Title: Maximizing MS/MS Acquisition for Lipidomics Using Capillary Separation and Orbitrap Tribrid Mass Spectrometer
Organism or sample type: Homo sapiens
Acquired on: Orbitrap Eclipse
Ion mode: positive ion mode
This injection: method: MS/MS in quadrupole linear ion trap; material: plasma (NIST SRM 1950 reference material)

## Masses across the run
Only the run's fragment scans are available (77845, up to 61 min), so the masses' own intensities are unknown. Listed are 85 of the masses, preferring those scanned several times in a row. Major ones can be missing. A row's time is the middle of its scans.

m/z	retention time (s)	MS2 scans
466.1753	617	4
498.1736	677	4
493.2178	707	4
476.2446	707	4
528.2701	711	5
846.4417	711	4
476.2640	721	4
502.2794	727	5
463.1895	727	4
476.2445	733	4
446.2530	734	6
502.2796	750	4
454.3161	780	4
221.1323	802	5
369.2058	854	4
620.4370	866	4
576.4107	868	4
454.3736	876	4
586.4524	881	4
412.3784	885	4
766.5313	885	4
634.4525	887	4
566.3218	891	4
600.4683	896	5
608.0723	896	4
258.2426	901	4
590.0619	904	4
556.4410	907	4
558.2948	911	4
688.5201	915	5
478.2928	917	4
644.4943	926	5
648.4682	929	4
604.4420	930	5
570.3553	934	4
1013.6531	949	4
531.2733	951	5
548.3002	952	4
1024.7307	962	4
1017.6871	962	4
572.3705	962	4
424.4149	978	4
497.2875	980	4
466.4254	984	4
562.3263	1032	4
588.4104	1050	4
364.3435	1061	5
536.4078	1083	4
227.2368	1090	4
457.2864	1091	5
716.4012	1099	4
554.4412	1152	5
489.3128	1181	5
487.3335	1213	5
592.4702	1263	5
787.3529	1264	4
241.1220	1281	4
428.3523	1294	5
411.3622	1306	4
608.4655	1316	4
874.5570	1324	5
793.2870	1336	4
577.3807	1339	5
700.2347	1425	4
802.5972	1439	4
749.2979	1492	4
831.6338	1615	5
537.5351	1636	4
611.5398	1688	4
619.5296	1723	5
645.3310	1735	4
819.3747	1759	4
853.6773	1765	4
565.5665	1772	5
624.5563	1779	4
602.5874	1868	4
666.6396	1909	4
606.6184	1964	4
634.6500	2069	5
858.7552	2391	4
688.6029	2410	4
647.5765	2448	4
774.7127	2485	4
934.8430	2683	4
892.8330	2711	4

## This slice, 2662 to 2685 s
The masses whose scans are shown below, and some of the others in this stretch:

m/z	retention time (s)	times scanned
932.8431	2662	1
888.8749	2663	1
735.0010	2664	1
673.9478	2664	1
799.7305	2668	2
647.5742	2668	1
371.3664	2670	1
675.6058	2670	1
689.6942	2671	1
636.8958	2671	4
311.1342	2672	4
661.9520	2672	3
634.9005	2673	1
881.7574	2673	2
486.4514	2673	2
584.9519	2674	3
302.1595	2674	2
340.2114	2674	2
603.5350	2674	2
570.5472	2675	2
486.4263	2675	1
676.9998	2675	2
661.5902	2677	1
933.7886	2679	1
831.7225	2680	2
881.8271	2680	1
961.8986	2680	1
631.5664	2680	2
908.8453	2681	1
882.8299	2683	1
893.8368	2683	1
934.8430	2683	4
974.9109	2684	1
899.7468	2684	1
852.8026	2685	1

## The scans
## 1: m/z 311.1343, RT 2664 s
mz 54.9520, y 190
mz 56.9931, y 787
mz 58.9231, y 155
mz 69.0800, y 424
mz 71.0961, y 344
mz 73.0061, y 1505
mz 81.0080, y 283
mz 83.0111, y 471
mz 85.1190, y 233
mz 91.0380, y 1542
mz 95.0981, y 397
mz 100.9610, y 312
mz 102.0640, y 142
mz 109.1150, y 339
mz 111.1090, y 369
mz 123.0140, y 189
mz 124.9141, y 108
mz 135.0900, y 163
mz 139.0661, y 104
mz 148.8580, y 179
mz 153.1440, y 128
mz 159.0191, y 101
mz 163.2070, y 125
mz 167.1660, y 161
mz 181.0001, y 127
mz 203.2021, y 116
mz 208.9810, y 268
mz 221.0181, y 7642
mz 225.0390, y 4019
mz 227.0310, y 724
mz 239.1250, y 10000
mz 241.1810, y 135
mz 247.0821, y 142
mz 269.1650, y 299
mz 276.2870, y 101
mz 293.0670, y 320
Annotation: Reads as siloxane background ion. A better scan would help confirm this.

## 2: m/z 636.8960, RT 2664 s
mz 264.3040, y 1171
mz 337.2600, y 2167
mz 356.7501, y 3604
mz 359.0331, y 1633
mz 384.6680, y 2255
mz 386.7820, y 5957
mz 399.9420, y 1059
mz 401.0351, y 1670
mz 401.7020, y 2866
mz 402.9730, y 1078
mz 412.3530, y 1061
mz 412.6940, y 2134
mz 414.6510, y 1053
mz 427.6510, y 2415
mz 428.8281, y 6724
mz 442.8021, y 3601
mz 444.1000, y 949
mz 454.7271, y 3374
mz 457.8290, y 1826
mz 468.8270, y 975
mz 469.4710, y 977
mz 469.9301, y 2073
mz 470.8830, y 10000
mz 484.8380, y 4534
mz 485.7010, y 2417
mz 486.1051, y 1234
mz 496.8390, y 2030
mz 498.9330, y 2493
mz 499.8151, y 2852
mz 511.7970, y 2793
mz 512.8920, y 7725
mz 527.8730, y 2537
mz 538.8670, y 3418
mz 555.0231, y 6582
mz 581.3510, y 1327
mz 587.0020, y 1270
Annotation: Reads as inorganic or metal-containing ion.

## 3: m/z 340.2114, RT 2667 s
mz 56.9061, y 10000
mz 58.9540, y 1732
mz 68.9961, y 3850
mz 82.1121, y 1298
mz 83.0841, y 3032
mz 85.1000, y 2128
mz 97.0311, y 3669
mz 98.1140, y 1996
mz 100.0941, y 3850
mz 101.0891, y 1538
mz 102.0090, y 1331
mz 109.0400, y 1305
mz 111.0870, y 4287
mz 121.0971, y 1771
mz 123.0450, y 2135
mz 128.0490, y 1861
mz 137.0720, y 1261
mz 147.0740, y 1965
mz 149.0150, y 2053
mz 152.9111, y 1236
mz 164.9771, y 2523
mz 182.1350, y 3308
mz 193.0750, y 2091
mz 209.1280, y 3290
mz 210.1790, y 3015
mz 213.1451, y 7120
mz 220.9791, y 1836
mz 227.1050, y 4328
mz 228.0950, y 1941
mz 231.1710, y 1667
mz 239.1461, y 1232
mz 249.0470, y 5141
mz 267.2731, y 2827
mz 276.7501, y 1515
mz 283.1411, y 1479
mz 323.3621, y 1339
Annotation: No formula scored well. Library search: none.

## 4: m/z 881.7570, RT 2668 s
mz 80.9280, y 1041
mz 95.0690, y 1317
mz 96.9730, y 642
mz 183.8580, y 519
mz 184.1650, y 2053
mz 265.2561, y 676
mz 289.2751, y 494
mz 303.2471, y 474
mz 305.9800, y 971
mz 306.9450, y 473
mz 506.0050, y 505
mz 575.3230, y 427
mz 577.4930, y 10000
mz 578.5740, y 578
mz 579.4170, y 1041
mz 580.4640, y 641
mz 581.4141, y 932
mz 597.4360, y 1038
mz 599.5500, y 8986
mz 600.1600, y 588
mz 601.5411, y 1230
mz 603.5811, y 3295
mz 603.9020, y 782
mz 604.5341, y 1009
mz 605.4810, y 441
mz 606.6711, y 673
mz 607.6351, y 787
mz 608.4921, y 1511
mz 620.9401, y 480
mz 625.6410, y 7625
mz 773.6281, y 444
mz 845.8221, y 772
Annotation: Ion formula probably C57H101O6+. This ion alone may not settle the call.

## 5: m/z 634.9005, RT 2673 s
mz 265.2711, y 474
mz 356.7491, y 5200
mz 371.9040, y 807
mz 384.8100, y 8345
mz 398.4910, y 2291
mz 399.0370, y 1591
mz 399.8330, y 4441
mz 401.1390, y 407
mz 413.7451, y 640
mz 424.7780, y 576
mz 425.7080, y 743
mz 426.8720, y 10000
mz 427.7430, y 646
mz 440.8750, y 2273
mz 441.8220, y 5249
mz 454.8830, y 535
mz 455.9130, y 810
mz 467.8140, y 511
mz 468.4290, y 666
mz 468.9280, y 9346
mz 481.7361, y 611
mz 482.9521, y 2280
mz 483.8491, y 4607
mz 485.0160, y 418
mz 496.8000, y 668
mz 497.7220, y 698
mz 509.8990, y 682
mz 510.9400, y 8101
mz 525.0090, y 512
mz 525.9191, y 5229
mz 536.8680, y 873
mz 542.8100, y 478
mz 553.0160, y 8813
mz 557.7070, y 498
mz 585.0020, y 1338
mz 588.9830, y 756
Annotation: Reads as inorganic or metal-containing ion.

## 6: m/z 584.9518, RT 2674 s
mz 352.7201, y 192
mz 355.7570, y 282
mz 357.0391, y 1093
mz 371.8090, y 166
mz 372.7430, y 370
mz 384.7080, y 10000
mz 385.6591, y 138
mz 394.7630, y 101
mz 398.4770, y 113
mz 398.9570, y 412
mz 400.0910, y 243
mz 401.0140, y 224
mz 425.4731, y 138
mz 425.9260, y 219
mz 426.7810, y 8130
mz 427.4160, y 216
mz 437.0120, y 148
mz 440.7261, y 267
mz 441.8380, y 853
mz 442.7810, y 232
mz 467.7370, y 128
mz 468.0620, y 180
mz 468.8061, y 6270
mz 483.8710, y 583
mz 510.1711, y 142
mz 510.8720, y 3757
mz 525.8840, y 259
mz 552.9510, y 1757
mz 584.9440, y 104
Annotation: Reads as inorganic or metal-containing ion.

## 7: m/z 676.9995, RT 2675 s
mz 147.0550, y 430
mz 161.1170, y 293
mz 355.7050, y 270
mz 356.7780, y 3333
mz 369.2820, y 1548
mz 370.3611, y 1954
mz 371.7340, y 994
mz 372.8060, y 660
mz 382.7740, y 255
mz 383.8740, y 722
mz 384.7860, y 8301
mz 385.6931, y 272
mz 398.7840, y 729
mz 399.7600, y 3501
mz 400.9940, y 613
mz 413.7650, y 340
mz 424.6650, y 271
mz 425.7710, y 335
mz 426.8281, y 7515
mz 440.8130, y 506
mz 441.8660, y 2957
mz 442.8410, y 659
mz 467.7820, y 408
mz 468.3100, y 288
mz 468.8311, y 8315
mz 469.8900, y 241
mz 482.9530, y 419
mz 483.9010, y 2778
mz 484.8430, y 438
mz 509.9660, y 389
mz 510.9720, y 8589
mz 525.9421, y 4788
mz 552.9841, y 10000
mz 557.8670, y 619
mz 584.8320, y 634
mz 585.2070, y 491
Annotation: Reads as inorganic or metal-containing ion.

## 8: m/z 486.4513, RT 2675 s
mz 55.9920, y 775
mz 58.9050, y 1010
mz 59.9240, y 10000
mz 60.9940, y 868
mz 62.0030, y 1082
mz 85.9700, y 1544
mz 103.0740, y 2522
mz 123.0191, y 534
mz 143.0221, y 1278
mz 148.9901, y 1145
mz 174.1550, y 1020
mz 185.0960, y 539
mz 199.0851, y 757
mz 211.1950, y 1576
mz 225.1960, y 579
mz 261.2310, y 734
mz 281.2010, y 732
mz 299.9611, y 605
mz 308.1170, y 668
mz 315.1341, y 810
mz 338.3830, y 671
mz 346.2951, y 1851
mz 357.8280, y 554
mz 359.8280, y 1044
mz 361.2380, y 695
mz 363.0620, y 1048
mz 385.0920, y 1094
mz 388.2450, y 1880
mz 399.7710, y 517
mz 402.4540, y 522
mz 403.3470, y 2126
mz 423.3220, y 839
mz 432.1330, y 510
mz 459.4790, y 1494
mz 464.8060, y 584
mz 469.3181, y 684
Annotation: Fragment formulas: 346.2951 C19H40NO4+, 62.0030 C4N+. Ion formula probably C29H60NO4+. Some main peaks are unassigned, so the spectrum may be mixed.

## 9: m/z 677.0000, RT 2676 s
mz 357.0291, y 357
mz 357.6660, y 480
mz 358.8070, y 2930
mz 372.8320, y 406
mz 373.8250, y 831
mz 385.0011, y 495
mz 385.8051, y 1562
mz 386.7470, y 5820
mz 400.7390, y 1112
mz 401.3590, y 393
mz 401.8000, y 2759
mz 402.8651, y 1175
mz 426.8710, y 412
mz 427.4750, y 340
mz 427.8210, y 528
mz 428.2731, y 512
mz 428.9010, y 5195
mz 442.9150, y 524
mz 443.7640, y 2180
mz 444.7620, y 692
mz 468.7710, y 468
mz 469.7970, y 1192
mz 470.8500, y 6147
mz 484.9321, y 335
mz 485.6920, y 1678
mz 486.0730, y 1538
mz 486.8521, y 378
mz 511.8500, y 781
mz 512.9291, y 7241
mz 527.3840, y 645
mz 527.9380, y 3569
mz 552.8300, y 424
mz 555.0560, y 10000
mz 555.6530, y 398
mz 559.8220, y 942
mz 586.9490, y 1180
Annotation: Reads as inorganic or metal-containing ion.

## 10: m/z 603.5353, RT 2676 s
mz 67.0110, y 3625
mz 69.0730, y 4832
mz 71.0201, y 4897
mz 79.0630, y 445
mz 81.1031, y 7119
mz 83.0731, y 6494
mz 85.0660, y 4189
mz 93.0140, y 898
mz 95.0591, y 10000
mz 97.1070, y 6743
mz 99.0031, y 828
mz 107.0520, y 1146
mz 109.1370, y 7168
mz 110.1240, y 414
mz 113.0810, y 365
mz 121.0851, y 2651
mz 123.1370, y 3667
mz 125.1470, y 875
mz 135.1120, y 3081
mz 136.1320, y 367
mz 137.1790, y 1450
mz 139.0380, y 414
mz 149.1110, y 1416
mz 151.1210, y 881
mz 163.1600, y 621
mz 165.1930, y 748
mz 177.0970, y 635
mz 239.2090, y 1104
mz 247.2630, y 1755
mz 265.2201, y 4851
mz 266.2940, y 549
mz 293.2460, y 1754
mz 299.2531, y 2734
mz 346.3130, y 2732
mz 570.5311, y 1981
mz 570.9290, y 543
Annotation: Assigned product ions: 293.2460 C19H33O2+, 139.0380 C7H7O3+, 121.0851 C5H13O3+. Ion formula probably C39H71O4+. Some main peaks are unassigned, so the spectrum may be mixed.

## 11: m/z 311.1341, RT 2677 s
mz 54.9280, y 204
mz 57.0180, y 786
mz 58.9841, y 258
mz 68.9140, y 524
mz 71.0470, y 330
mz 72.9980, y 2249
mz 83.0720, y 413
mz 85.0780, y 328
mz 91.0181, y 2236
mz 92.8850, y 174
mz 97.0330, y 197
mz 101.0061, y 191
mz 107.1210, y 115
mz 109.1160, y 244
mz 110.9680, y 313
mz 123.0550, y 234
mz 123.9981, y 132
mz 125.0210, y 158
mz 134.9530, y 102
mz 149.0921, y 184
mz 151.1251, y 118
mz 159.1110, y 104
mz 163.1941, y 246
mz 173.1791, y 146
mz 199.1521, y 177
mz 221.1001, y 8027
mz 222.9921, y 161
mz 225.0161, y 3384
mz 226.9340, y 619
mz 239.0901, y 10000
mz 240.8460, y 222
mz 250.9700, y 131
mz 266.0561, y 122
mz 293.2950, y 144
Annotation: Reads as siloxane background ion. A better scan would help confirm this.

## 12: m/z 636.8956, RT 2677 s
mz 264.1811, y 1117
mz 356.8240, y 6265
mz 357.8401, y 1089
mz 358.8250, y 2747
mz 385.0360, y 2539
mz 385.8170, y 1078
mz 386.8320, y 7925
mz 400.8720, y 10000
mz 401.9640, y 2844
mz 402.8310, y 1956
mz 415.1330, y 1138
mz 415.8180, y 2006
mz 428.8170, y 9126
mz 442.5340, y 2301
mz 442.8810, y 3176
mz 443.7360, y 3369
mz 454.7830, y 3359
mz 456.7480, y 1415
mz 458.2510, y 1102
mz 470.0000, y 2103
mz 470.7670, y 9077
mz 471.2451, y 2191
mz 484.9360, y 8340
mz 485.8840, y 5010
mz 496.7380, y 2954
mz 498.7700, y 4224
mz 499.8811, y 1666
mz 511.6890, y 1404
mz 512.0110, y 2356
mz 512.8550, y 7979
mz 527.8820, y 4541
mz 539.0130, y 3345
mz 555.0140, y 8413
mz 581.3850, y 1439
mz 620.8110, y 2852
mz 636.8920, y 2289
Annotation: Reads as inorganic or metal-containing ion.

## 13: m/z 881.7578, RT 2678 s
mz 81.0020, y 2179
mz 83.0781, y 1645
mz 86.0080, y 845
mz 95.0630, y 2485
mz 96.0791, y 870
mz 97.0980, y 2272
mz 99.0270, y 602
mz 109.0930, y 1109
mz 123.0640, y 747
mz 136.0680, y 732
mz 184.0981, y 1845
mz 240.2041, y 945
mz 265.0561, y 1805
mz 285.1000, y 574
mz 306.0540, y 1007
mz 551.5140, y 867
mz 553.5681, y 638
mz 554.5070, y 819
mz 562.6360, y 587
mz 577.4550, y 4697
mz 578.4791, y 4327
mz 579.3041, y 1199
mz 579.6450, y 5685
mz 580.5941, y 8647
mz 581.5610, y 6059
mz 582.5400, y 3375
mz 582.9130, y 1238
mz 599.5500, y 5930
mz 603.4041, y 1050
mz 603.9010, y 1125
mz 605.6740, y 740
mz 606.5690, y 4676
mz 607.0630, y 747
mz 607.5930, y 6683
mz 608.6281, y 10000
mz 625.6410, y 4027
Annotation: Ion formula probably C57H101O6+. This ion alone may not settle the call.

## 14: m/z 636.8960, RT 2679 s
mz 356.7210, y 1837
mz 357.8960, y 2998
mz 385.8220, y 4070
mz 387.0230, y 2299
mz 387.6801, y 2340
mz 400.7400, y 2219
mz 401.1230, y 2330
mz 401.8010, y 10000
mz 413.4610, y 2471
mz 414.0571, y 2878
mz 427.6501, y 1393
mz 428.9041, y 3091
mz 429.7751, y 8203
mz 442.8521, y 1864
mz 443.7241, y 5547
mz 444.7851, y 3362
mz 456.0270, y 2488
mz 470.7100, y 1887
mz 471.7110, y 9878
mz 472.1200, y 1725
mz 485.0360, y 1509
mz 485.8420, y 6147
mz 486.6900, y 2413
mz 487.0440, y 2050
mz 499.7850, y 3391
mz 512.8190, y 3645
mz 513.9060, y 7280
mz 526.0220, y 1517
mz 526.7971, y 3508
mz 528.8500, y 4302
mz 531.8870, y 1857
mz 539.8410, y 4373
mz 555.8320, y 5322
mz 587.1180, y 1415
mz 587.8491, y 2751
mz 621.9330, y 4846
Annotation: Reads as inorganic or metal-containing ion.

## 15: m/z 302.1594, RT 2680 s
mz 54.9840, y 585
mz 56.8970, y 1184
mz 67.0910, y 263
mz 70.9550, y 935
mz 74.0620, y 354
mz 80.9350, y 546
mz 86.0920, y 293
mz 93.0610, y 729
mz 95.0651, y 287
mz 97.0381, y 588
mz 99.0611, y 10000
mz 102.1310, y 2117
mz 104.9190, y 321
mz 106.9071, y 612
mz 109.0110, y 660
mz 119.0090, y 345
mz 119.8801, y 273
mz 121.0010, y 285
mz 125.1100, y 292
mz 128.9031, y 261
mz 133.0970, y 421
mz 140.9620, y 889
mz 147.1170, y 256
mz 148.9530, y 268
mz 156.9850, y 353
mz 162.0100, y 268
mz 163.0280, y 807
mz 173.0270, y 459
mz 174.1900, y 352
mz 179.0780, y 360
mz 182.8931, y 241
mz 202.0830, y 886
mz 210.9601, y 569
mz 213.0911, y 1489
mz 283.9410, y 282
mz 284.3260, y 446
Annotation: Ion formula probably C14H24NO6+. A better scan would help confirm this. Some main peaks are unassigned, so the spectrum may be mixed.

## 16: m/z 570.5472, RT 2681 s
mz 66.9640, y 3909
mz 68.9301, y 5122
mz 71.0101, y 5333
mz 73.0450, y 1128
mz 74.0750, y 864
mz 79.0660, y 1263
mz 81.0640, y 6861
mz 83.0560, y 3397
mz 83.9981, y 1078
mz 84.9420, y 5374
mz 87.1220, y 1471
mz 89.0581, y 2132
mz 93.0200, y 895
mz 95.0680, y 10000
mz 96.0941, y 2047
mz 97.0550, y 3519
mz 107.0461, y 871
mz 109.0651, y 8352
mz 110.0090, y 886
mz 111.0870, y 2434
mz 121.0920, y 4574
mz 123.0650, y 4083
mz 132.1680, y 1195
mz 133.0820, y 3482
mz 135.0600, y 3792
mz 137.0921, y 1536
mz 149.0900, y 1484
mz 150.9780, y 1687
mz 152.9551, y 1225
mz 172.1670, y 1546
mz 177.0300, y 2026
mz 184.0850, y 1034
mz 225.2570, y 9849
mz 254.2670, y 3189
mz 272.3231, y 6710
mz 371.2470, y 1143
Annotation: No formula scored well. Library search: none.

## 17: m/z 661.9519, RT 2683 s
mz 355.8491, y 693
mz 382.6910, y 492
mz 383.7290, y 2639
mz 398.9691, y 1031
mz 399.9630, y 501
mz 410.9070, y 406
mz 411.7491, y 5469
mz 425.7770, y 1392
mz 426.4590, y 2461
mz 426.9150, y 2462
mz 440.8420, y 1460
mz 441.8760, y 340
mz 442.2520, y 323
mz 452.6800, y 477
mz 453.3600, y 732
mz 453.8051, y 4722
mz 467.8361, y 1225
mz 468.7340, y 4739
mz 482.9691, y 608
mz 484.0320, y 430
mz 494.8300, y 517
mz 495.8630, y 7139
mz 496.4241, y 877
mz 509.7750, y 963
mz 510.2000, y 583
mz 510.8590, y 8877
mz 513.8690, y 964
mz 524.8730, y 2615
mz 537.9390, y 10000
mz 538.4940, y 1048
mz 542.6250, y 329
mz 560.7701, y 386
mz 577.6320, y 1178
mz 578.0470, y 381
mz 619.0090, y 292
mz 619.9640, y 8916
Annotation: Reads as inorganic or metal-containing ion.

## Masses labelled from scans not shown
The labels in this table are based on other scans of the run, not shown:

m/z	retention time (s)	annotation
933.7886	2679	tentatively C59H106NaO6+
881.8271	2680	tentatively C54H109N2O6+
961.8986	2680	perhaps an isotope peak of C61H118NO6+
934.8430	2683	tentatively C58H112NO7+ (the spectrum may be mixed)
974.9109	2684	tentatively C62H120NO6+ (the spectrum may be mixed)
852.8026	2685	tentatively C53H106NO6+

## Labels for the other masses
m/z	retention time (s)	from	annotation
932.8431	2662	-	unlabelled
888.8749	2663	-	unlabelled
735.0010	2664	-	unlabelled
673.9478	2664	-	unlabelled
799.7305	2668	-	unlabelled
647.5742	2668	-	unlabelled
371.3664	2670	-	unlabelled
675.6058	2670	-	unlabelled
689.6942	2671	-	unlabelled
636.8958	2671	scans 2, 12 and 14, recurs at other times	probably an inorganic or metal-containing ion (perhaps background, or a peak's tail)
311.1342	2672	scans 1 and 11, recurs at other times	probably a siloxane background ion (perhaps background, or a peak's tail)
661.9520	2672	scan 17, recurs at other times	probably an inorganic or metal-containing ion (perhaps background, or a peak's tail)
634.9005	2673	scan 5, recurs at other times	probably an inorganic or metal-containing ion (perhaps background, or a peak's tail)
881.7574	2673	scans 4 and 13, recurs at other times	tentatively C57H101O6+ (perhaps background, or a peak's tail)
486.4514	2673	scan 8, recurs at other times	tentatively C29H60NO4+ (the spectrum may be mixed) (perhaps background, or a peak's tail)
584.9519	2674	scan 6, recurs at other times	probably an inorganic or metal-containing ion (perhaps background, or a peak's tail)
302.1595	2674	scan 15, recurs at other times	tentatively C14H24NO6+ (the spectrum may be mixed) (perhaps background, or a peak's tail)
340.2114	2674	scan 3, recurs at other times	unlabelled (perhaps background, or a peak's tail)
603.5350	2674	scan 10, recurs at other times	tentatively C39H71O4+ (the spectrum may be mixed) (perhaps background, or a peak's tail)
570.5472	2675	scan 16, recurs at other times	unlabelled (perhaps background, or a peak's tail)
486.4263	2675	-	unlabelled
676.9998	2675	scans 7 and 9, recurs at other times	probably an inorganic or metal-containing ion (perhaps background, or a peak's tail)
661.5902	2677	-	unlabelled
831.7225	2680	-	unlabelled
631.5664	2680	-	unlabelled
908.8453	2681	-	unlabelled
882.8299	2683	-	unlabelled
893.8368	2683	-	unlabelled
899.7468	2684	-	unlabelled